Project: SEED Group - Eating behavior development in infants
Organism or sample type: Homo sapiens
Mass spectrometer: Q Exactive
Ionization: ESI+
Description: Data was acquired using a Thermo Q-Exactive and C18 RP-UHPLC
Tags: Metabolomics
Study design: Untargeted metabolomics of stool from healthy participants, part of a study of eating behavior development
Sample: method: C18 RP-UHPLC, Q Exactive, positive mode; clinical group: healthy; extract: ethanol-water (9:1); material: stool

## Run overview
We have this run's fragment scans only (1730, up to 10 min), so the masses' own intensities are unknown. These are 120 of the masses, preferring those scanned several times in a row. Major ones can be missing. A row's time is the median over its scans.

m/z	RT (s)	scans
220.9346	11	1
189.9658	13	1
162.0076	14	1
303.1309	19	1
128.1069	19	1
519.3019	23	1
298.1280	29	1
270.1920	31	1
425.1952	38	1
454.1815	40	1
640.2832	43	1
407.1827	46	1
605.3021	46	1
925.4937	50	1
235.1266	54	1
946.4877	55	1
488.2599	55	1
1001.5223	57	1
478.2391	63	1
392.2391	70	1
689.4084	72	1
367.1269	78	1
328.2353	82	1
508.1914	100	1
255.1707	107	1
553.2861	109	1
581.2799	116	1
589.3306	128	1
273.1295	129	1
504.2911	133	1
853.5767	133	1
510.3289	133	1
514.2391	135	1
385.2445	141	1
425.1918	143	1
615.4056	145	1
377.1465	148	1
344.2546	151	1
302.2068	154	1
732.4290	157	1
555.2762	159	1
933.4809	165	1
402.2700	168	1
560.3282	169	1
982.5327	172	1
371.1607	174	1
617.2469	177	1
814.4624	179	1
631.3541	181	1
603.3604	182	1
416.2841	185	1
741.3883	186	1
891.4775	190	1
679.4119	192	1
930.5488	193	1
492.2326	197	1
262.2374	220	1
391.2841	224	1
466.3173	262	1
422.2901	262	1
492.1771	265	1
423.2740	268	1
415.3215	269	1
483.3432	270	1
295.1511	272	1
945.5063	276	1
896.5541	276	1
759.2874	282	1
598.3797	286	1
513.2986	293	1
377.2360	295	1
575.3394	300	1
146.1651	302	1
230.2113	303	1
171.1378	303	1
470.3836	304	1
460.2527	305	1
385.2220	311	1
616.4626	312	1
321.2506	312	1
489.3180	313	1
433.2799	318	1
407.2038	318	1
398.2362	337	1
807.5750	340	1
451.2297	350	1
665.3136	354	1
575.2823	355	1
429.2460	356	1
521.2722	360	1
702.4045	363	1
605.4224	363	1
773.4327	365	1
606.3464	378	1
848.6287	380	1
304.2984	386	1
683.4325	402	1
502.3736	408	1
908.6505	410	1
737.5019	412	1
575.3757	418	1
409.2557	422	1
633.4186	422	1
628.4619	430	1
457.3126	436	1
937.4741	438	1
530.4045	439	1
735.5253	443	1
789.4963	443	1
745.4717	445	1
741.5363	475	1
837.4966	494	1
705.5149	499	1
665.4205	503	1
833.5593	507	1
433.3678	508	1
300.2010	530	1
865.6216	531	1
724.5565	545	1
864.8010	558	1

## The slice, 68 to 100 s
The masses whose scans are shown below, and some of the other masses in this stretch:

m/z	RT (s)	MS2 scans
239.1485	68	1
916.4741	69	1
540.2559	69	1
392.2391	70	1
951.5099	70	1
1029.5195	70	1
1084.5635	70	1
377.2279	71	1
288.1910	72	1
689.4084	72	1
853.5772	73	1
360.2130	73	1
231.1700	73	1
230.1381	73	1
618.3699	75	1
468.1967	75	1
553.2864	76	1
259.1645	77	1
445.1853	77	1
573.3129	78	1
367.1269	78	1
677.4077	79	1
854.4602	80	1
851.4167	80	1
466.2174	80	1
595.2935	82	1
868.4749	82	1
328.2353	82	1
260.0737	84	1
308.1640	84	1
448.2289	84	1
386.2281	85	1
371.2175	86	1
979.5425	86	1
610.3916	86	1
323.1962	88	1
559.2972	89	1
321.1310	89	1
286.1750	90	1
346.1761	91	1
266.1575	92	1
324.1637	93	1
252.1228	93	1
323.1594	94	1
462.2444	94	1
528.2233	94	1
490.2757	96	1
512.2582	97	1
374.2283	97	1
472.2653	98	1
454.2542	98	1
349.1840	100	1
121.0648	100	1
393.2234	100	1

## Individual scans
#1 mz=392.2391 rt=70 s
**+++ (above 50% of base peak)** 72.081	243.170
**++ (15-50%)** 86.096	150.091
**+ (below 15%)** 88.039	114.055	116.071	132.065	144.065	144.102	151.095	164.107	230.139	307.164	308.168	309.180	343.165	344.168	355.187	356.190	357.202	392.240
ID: Ion formula probably C17H34N3O7+. This ion alone may not settle the call.
Assigned peaks:
- m/z 392.240 C17H34N3O7+ precursor
- m/z 357.202 C17H29N2O6+ loss of H2O + NH3
- m/z 309.180 C16H25N2O4+
- m/z 307.164 C16H23N2O4+
- m/z 243.170 C12H23N2O3+ loss of C5H11NO4
- m/z 230.139 C11H20NO4+ loss of C6H14N2O3
- m/z 164.107 C10H14NO+
- m/z 150.091 C9H12NO+
- m/z 144.102 C7H14NO2+
- m/z 144.065 C6H10NO3+
- m/z 132.065 C5H10NO3+
- m/z 116.071 C5H10NO2+
- m/z 114.055 C5H8NO2+
- m/z 88.039 C3H6NO2+
- m/z 86.096 C5H12N+
- m/z 72.081 C4H10N+

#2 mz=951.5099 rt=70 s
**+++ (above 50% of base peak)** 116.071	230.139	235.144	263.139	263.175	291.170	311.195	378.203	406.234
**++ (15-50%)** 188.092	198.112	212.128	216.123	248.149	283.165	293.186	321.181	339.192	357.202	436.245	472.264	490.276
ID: Ion formula probably C42H75N6O18+. This ion alone may not settle the call.
Assigned peaks:
- m/z 436.245 C22H34N3O6+
- m/z 406.234 C21H32N3O5+
- m/z 378.203 C19H28N3O5+
- m/z 293.186 C16H25N2O3+
- m/z 291.170 C16H23N2O3+
- m/z 263.175 C15H23N2O2+
- m/z 263.139 C14H19N2O3+
- m/z 248.149 C11H22NO5+
- m/z 235.144 C13H19N2O2+
- m/z 230.139 C11H20NO4+
- m/z 216.123 C10H18NO4+
- m/z 212.128 C11H18NO3+
- m/z 198.112 C10H16NO3+
- m/z 188.092 C8H14NO4+
- m/z 116.071 C5H10NO2+

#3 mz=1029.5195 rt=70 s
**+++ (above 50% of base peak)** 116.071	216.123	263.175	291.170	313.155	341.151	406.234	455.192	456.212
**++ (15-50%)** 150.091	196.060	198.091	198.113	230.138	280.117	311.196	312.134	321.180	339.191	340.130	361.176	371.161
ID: Small ions: 150.091 C9H12NO+, 116.071 C5H10NO2+. Formula: undetermined. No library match.

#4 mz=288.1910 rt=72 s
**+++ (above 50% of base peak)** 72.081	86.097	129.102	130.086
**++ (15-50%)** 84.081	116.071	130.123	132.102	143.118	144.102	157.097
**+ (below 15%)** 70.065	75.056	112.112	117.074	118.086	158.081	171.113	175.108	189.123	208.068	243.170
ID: Ion C13H26N3O4+, likely [M+H]+ of C13H25N3O4; structure open.
Candidates for C13H25N3O4 [M+H]+, with the chance of each:
- Gly-Ile-Val, CCC(C)C(NC(=O)CN)C(=O)NC(C(=O)O)C(C)C, p=0.07
- Gly-Val-Ile, CCC(C)C(NC(=O)C(NC(=O)CN)C(C)C)C(=O)O, p=0.06
- not listed, p=0.87
Assigned peaks:
- m/z 175.108 C7H15N2O3+ loss of C6H11NO
- m/z 171.113 C8H15N2O2+ loss of C5H11NO2
- m/z 157.097 C7H13N2O2+ loss of C6H13NO2
- m/z 144.102 C7H14NO2+ loss of C6H12N2O2
- m/z 143.118 C7H15N2O+ loss of C6H11NO3
- m/z 132.102 C6H14NO2+ loss of C7H12N2O2
- m/z 130.123 C7H16NO+ loss of C6H10N2O3
- m/z 130.086 C6H12NO2+ loss of C7H14N2O2
- m/z 129.102 C6H13N2O+ loss of C7H13NO3
- m/z 118.086 C5H12NO2+ loss of C8H14N2O2
- m/z 116.071 C5H10NO2+ loss of C8H16N2O2
- m/z 86.097 C5H12N+
- m/z 84.081 C5H10N+
- m/z 72.081 C4H10N+
- m/z 70.065 C4H8N+

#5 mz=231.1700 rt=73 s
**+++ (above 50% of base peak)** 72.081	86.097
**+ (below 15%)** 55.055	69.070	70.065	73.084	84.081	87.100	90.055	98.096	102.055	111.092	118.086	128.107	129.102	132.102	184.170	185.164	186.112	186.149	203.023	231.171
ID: C11H22N2O3, [M+H]+: ValylIsoleucine or an isomer (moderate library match). CCC(C)C(NC(=O)C(N)C(C)C)C(=O)O. (Carboxylic acids and derivatives).
Assigned peaks:
- m/z 231.171 C11H23N2O3+ precursor
- m/z 185.164 C10H21N2O+ loss of CH2O2
- m/z 132.102 C6H14NO2+ loss of C5H9NO
- m/z 129.102 C6H13N2O+ loss of C5H10O2
- m/z 86.097 C5H12N+ loss of C6H11NO3
- m/z 84.081 C5H10N+ loss of C6H13NO3
- m/z 72.081 C4H10N+ loss of C7H13NO3
- m/z 70.065 C4H8N+ loss of C7H15NO3
- m/z 55.055 C4H7+ loss of C7H16N2O3

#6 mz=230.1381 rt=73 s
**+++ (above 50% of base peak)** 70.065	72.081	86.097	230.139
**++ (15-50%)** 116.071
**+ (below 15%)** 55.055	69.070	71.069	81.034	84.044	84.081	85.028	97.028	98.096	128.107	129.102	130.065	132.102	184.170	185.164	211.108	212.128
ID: Composition C11H20NO4+; not identified further. Class: Carboxylic acids and derivatives.
Assigned peaks:
- m/z 230.139 C11H20NO4+ precursor
- m/z 212.128 C11H18NO3+ loss of H2O
- m/z 132.102 C6H14NO2+ loss of C5H6O2
- m/z 130.065 C9H8N+
- m/z 128.107 C7H14NO+ loss of C4H6O3
- m/z 116.071 C5H10NO2+ loss of C6H10O2
- m/z 98.096 C6H12N+ loss of C5H8O4
- m/z 86.097 C5H12N+ loss of C6H8O4
- m/z 84.081 C5H10N+ loss of C6H10O4
- m/z 81.034 C5H5O+ loss of C6H15NO3
- m/z 72.081 C4H10N+ loss of C7H10O4
- m/z 70.065 C4H8N+ loss of C7H12O4
- m/z 69.070 C5H9+ loss of C6H11NO4
- m/z 55.055 C4H7+ loss of C7H13NO4

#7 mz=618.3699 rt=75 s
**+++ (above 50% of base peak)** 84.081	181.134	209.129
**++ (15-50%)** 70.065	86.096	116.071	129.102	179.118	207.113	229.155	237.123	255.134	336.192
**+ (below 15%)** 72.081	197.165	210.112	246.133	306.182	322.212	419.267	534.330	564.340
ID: Ion C28H52N5O10+, likely [M+H]+ of C28H51N5O10; structure open.
Assigned peaks:
- m/z 564.340 C28H46N5O7+ loss of 3 H2O
- m/z 419.267 C24H37NO5+•
- m/z 336.192 C17H26N3O4+
- m/z 322.212 C17H28N3O3+
- m/z 306.182 C16H24N3O3+
- m/z 255.134 C12H19N2O4+
- m/z 246.133 C11H20NO5+
- m/z 237.123 C12H17N2O3+
- m/z 229.155 C11H21N2O3+
- m/z 210.112 C11H16NO3+
- m/z 209.129 C11H17N2O2+
- m/z 207.113 C11H15N2O2+
- m/z 197.165 C11H21N2O+
- m/z 181.134 C10H17N2O+
- m/z 179.118 C10H15N2O+
- m/z 129.102 C6H13N2O+
- m/z 116.071 C5H10NO2+
- m/z 86.096 C5H12N+
- m/z 84.081 C5H10N+
- m/z 72.081 C4H10N+
- m/z 70.065 C4H8N+

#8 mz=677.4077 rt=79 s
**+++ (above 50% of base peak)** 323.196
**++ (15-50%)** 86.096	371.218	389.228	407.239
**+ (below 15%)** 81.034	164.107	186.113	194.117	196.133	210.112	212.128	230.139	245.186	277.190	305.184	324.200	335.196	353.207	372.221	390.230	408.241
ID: Small ions: 164.107 C10H14NO+, 86.096 C5H12N+. Commonly read as 86.096 (leucine or isoleucine immonium), though other structures fit. Formula: undetermined. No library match.

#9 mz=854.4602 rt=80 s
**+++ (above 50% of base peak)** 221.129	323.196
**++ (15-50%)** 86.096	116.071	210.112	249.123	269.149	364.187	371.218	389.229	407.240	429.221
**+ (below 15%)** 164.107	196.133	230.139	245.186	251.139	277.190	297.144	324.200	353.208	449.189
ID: Small ions: 164.107 C10H14NO+, 116.071 C5H10NO2+, 86.096 C5H12N+. Commonly read as 86.096 (leucine or isoleucine immonium), though other structures fit. Formula: undetermined. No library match.

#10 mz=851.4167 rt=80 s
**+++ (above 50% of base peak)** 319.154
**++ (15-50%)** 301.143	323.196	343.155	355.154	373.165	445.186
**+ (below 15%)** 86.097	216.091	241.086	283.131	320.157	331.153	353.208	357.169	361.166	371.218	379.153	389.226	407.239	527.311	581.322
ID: Ion formula probably C36H60N8NaO14+. This ion alone may not settle the call.
Assigned peaks:
- m/z 241.086 C15H13O3+
- m/z 86.097 C5H12N+

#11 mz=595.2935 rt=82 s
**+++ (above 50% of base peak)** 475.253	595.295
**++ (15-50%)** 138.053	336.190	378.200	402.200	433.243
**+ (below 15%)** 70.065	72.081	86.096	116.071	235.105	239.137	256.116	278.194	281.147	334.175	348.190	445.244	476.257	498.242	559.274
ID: Ion C26H44N4NaO10+, likely [M+Na]+ of C26H44N4O10; structure open.
Assigned peaks:
- m/z 595.295 C26H44N4NaO10+ precursor
- m/z 498.242 C21H37N3NaO9+ loss of C5H7NO
- m/z 433.243 C20H34N4NaO5+ loss of C6H10O5
- m/z 402.200 C19H29N3NaO5+ loss of C7H15NO5
- m/z 378.200 C17H29N3NaO5+
- m/z 336.190 C15H27N3NaO4+
- m/z 256.116 C10H19NNaO5+
- m/z 239.137 C10H20N2NaO3+
- m/z 235.105 C10H16N2NaO3+
- m/z 138.053 C5H9NNaO2+
- m/z 116.071 C5H10NO2+
- m/z 86.096 C5H12N+
- m/z 72.081 C4H10N+
- m/z 70.065 C4H8N+

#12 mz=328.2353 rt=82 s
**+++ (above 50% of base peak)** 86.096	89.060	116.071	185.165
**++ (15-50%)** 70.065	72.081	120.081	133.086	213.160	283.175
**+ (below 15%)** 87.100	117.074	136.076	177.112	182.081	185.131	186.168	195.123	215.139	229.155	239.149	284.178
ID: Small ions: 120.081 C8H10N+, 116.071 C5H10NO2+, 89.060 C4H9O2+, 86.096 C5H12N+, 72.081 C4H10N+, 70.065 C4H8N+. Commonly read as 120.081 (phenylalanine immonium), 89.060 (polyethylene glycol unit), 86.096 (leucine or isoleucine immonium), though other structures fit. Formula: undetermined. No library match.

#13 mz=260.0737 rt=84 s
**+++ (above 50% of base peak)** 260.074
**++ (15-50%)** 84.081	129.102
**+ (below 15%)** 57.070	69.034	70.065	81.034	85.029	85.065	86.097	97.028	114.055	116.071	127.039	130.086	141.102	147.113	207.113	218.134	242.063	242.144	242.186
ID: Ion C8H15NNaO7+, likely [M+Na]+ of C8H15NO7; structure open. Class: Carboxylic acids and derivatives. This scan alone may not settle the call.
Candidates for C8H15NO7 [M+Na]+, with the chance of each:
- CC(NC(=O)C(O)C(O)C(O)CO)C(=O)O (in silico), p=0.12
- not listed, p=0.88
Assigned peaks:
- m/z 260.074 C8H15NNaO7+ precursor
- m/z 242.063 C8H13NNaO6+ loss of H2O
- m/z 130.086 C6H12NO2+ loss of C2H3NaO5
- m/z 127.039 C6H7O3+
- m/z 116.071 C5H10NO2+ loss of C3H5NaO5
- m/z 114.055 C5H8NO2+ loss of C3H7NaO5
- m/z 97.028 C5H5O2+
- m/z 86.097 C5H12N+ loss of C3H3NaO7
- m/z 85.065 C5H9O+ loss of C3H6NNaO6
- m/z 85.029 C4H5O2+ loss of C4H10NNaO5
- m/z 84.081 C5H10N+ loss of C3H5NaO7
- m/z 81.034 C5H5O+
- m/z 70.065 C4H8N+ loss of C4H7NaO7
- m/z 69.034 C4H5O+ loss of C4H10NNaO6
- m/z 57.070 C4H9+

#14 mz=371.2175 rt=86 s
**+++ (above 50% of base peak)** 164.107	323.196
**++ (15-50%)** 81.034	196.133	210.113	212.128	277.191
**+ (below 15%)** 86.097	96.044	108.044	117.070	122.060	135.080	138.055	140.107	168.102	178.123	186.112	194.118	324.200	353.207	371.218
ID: Ion formula probably C18H31N2O6+.
Assigned peaks:
- m/z 371.218 C18H31N2O6+ precursor
- m/z 353.207 C18H29N2O5+ loss of H2O
- m/z 323.196 C17H27N2O4+ loss of CH4O2
- m/z 277.191 C16H25N2O2+ loss of C2H6O4
- m/z 212.128 C11H18NO3+ loss of C7H13NO3
- m/z 210.113 C11H16NO3+ loss of C7H15NO3
- m/z 196.133 C11H18NO2+ loss of C7H13NO4
- m/z 194.118 C11H16NO2+ loss of C7H15NO4
- m/z 186.112 C9H16NO3+ loss of C9H15NO3
- m/z 178.123 C11H16NO+ loss of C7H15NO5
- m/z 168.102 C9H14NO2+
- m/z 164.107 C10H14NO+
- m/z 140.107 C8H14NO+
- m/z 138.055 C7H8NO2+
- m/z 135.080 C9H11O+
- m/z 122.060 C7H8NO+
- m/z 117.070 C9H9+
- m/z 108.044 C6H6NO+
- m/z 96.044 C5H6NO+
- m/z 86.097 C5H12N+
- m/z 81.034 C5H5O+

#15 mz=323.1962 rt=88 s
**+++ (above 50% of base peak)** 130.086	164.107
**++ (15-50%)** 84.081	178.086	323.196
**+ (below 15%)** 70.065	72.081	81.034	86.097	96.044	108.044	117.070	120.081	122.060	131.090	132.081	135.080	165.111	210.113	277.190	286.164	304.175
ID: Composition C17H27N2O4+; not identified further. Class: Carboxylic acids and derivatives.
Assigned peaks:
- m/z 323.196 C17H27N2O4+ precursor
- m/z 277.190 C16H25N2O2+ loss of CH2O2
- m/z 210.113 C11H16NO3+ loss of C6H11NO
- m/z 178.086 C10H12NO2+ loss of C7H15NO2
- m/z 164.107 C10H14NO+ loss of C7H13NO3
- m/z 135.080 C9H11O+ loss of C8H16N2O3
- m/z 132.081 C9H10N+ loss of C8H17NO4
- m/z 130.086 C6H12NO2+ loss of C11H15NO2
- m/z 108.044 C6H6NO+
- m/z 96.044 C5H6NO+
- m/z 86.097 C5H12N+
- m/z 84.081 C5H10N+
- m/z 81.034 C5H5O+

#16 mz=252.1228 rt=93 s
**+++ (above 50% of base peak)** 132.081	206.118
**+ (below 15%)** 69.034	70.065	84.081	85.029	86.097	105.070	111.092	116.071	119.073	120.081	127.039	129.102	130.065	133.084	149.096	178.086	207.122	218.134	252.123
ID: Ion C13H18NO4+, likely [M+H]+ of C13H17NO4; structure open. Class: Carboxylic acids and derivatives.
Candidates for C13H17NO4 [M+H]+, with the chance of each:
- 2-[(2-ethoxy-2-oxoethyl)amino]-3-phenylpropanoic acid, CCOC(=O)CNC(Cc1ccccc1)C(=O)O, p=0.19
- 2-[(2-ethoxyacetyl)amino]-3-phenylpropanoic acid, CCOCC(=O)NC(Cc1ccccc1)C(=O)O, p=0.13
- not listed, p=0.68
Assigned peaks:
- m/z 252.123 C13H18NO4+ precursor
- m/z 206.118 C12H16NO2+ loss of CH2O2
- m/z 178.086 C10H12NO2+ loss of C3H6O2
- m/z 132.081 C9H10N+ loss of C4H8O4
- m/z 116.071 C5H10NO2+ loss of C8H8O2
- m/z 70.065 C4H8N+ loss of C9H10O4

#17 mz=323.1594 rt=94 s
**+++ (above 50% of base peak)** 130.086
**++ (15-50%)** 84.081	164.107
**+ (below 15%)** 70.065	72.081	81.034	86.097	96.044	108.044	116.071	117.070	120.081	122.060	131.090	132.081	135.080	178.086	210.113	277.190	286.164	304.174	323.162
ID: Ion C16H23N2O5+, likely [M+H]+ of C16H22N2O5; structure open. Class: Carboxylic acids and derivatives.
Assigned peaks:
- m/z 323.162 C16H23N2O5+ precursor
- m/z 210.113 C11H16NO3+ loss of C5H7NO2
- m/z 178.086 C10H12NO2+ loss of C6H11NO3
- m/z 164.107 C10H14NO+ loss of C6H9NO4
- m/z 135.080 C9H11O+ loss of C7H12N2O4
- m/z 130.086 C6H12NO2+ loss of C10H11NO3
- m/z 108.044 C6H6NO+
- m/z 96.044 C5H6NO+
- m/z 86.097 C5H12N+
- m/z 84.081 C5H10N+
- m/z 81.034 C5H5O+

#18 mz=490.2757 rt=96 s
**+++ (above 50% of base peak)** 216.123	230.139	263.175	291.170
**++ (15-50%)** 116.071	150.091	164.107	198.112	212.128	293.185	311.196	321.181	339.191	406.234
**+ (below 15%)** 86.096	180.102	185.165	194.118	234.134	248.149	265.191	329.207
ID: Ion C22H40N3O9+, likely [M+H]+ of C22H39N3O9; structure open. Class: Carboxylic acids and derivatives.
Assigned peaks:
- m/z 406.234 C21H32N3O5+
- m/z 339.191 C17H27N2O5+ loss of C5H13NO4
- m/z 329.207 C16H29N2O5+ loss of C6H11NO4
- m/z 311.196 C16H27N2O4+ loss of C6H13NO5
- m/z 293.185 C16H25N2O3+ loss of C6H15NO6
- m/z 265.191 C15H25N2O2+
- m/z 263.175 C15H23N2O2+
- m/z 248.149 C11H22NO5+
- m/z 234.134 C10H20NO5+
- m/z 230.139 C11H20NO4+
- m/z 216.123 C10H18NO4+
- m/z 212.128 C11H18NO3+
- m/z 198.112 C10H16NO3+
- m/z 194.118 C11H16NO2+
- m/z 185.165 C10H21N2O+
- m/z 180.102 C10H14NO2+
- m/z 164.107 C10H14NO+
- m/z 150.091 C9H12NO+
- m/z 116.071 C5H10NO2+
- m/z 86.096 C5H12N+

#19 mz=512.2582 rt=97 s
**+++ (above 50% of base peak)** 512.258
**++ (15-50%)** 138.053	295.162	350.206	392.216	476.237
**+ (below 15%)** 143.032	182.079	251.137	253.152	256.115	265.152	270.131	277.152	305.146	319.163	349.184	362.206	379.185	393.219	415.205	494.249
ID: Elutes with scan 18, and together they fit one molecule, C22H39N3O9, as [M+H]+ there and [M+Na]+ here. The ion is then C22H39N3NaO9+.
Assigned peaks:
- m/z 512.258 C22H39N3NaO9+ precursor
- m/z 494.249 C22H37N3NaO8+ loss of H2O
- m/z 415.205 C17H32N2NaO8+ loss of C5H7NO
- m/z 392.216 C18H31N3NaO5+ loss of C4H8O4
- m/z 350.206 C16H29N3NaO4+ loss of C6H10O5
- m/z 349.184 C14H30NaO8+ loss of C8H9N3O
- m/z 319.163 C15H24N2NaO4+ loss of C7H15NO5
- m/z 305.146 C14H22N2NaO4+
- m/z 295.162 C13H24N2NaO4+
- m/z 277.152 C13H22N2NaO3+
- m/z 270.131 C11H21NNaO5+
- m/z 265.152 C12H22N2NaO3+
- m/z 256.115 C10H19NNaO5+
- m/z 253.152 C11H22N2NaO3+
- m/z 251.137 C11H20N2NaO3+
- m/z 182.079 C7H13NNaO3+
- m/z 143.032 C4H8NaO4+
- m/z 138.053 C5H9NNaO2+

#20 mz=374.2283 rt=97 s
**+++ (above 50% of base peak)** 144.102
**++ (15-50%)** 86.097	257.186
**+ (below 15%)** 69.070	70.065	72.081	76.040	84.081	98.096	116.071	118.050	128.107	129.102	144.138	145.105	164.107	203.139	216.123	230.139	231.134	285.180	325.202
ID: Ion C17H32N3O6+, likely [M+H]+ of C17H31N3O6; structure open.
Assigned peaks:
- m/z 257.186 C13H25N2O3+ loss of C4H7NO3
- m/z 231.134 C10H19N2O4+ loss of C7H13NO2
- m/z 144.102 C7H14NO2+
- m/z 118.050 C4H8NO3+
- m/z 116.071 C5H10NO2+
- m/z 98.096 C6H12N+
- m/z 86.097 C5H12N+
- m/z 76.040 C2H6NO2+

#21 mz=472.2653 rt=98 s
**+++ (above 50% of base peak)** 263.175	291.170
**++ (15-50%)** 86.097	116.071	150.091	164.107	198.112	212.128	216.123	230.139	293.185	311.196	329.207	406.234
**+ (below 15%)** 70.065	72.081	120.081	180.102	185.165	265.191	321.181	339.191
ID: Appears at about the same time as scan 18, and the two masses fit one molecule, C22H39N3O9, as [M+H]+ there and [M+H-H2O]+ here. That would make the ion C22H38N3O8+.
Assigned peaks:
- m/z 406.234 C21H32N3O5+
- m/z 339.191 C17H27N2O5+ loss of C5H11NO3
- m/z 329.207 C16H29N2O5+ loss of C6H9NO3
- m/z 321.181 C17H25N2O4+ loss of C5H13NO4
- m/z 311.196 C16H27N2O4+ loss of C6H11NO4
- m/z 293.185 C16H25N2O3+ loss of C6H13NO5
- m/z 291.170 C16H23N2O3+ loss of C6H15NO5
- m/z 265.191 C15H25N2O2+
- m/z 263.175 C15H23N2O2+
- m/z 230.139 C11H20NO4+
- m/z 216.123 C10H18NO4+
- m/z 212.128 C11H18NO3+
- m/z 198.112 C10H16NO3+
- m/z 185.165 C10H21N2O+
- m/z 180.102 C10H14NO2+
- m/z 164.107 C10H14NO+
- m/z 150.091 C9H12NO+
- m/z 120.081 C8H10N+
- m/z 116.071 C5H10NO2+
- m/z 86.097 C5H12N+
- m/z 72.081 C4H10N+
- m/z 70.065 C4H8N+

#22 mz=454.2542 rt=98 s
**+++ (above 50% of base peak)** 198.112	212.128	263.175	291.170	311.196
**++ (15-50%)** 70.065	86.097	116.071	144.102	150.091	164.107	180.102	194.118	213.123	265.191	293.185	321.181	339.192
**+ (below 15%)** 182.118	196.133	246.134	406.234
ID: Comes out with scan 18, and the two masses fit one molecule, C22H39N3O9, as [M+H]+ there and [M+H-2H2O]+ here. Without that clue: Formula candidates: C22H36N3O7+, score 0.63. Top candidate: [M+H]+ of C22H35N3O7. Assuming C22H36N3O7+: peaks explained: 406.234 C21H32N3O5+, 339.192 C17H27N2O5+, 321.181 C17H25N2O4+, 311.196 C16H27N2O4+, 293.185 C16H25N2O3+, 291.170 C16H23N2O3+, 265.191 C15H25N2O2+, 263.175 C15H23N2O2+, 246.134 C11H20NO5+, 213.123 C10H17N2O3+, 212.128 C11H18NO3+, 198.112 C10H16NO3+, 196.133 C11H18NO2+, 194.118 C11H16NO2+, 182.118 C10H16NO2+, 180.102 C10H14NO2+, 164.107 C10H14NO+, 150.091 C9H12NO+, 144.102 C7H14NO2+, 116.071 C5H10NO2+, 86.097 C5H12N+, 70.065 C4H8N+. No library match.

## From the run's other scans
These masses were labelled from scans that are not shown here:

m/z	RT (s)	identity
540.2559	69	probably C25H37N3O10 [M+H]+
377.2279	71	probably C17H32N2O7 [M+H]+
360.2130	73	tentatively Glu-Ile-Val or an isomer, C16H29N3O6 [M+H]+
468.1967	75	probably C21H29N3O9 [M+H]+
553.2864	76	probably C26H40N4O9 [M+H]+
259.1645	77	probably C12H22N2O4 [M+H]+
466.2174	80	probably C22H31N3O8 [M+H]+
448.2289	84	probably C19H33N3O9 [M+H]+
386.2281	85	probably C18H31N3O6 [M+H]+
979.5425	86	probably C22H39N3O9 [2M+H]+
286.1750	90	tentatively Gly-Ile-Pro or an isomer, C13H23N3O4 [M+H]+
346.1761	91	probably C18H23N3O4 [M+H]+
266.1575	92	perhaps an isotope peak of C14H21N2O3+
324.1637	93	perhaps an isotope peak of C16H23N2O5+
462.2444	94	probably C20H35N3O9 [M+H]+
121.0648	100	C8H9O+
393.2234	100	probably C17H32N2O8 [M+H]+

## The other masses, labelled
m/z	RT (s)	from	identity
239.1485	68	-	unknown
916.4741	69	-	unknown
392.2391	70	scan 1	tentatively C17H34N3O7+
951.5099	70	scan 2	tentatively C42H75N6O18+
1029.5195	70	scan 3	unknown
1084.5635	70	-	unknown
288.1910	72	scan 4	probably C13H25N3O4 [M+H]+
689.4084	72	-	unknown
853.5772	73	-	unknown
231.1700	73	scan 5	tentatively ValylIsoleucine or an isomer, C11H22N2O3 [M+H]+
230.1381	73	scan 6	C11H20NO4+
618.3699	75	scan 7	probably C28H51N5O10 [M+H]+
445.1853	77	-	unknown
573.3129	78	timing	probably [M+H]+ of the molecule that gives 595.2935 (C26H44N4O10)
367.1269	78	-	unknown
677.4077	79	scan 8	unknown
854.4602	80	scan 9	unknown
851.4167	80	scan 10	tentatively C36H60N8NaO14+
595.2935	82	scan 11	probably C26H44N4O10 [M+Na]+
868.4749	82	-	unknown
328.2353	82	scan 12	unknown
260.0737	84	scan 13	probably C8H15NO7 [M+Na]+
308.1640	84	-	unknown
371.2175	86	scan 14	tentatively C18H31N2O6+
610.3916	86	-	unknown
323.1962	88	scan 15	C17H27N2O4+
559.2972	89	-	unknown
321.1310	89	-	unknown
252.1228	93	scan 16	probably C13H17NO4 [M+H]+
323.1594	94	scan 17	probably C16H22N2O5 [M+H]+
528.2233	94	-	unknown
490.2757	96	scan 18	probably C22H39N3O9 [M+H]+
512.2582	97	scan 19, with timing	probably [M+Na]+ of the molecule that gives 490.2757 (C22H39N3O9)
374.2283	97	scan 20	probably C17H31N3O6 [M+H]+
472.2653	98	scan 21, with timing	probably [M+H-H2O]+ of the molecule that gives 490.2757 (C22H39N3O9)
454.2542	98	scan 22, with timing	probably [M+H-2H2O]+ of the molecule that gives 490.2757 (C22H39N3O9)
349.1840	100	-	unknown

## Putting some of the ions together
- At 82 s, 2 masses probably come from one molecule, C26H44N4O10: 595.2935 [M+Na]+ and 573.3129 [M+H]+.
- At 96 s, 4 masses probably come from one molecule, C22H39N3O9: 490.2757 [M+H]+, 512.2582 [M+Na]+, 472.2653 [M+H-H2O]+ and 454.2542 [M+H-2H2O]+.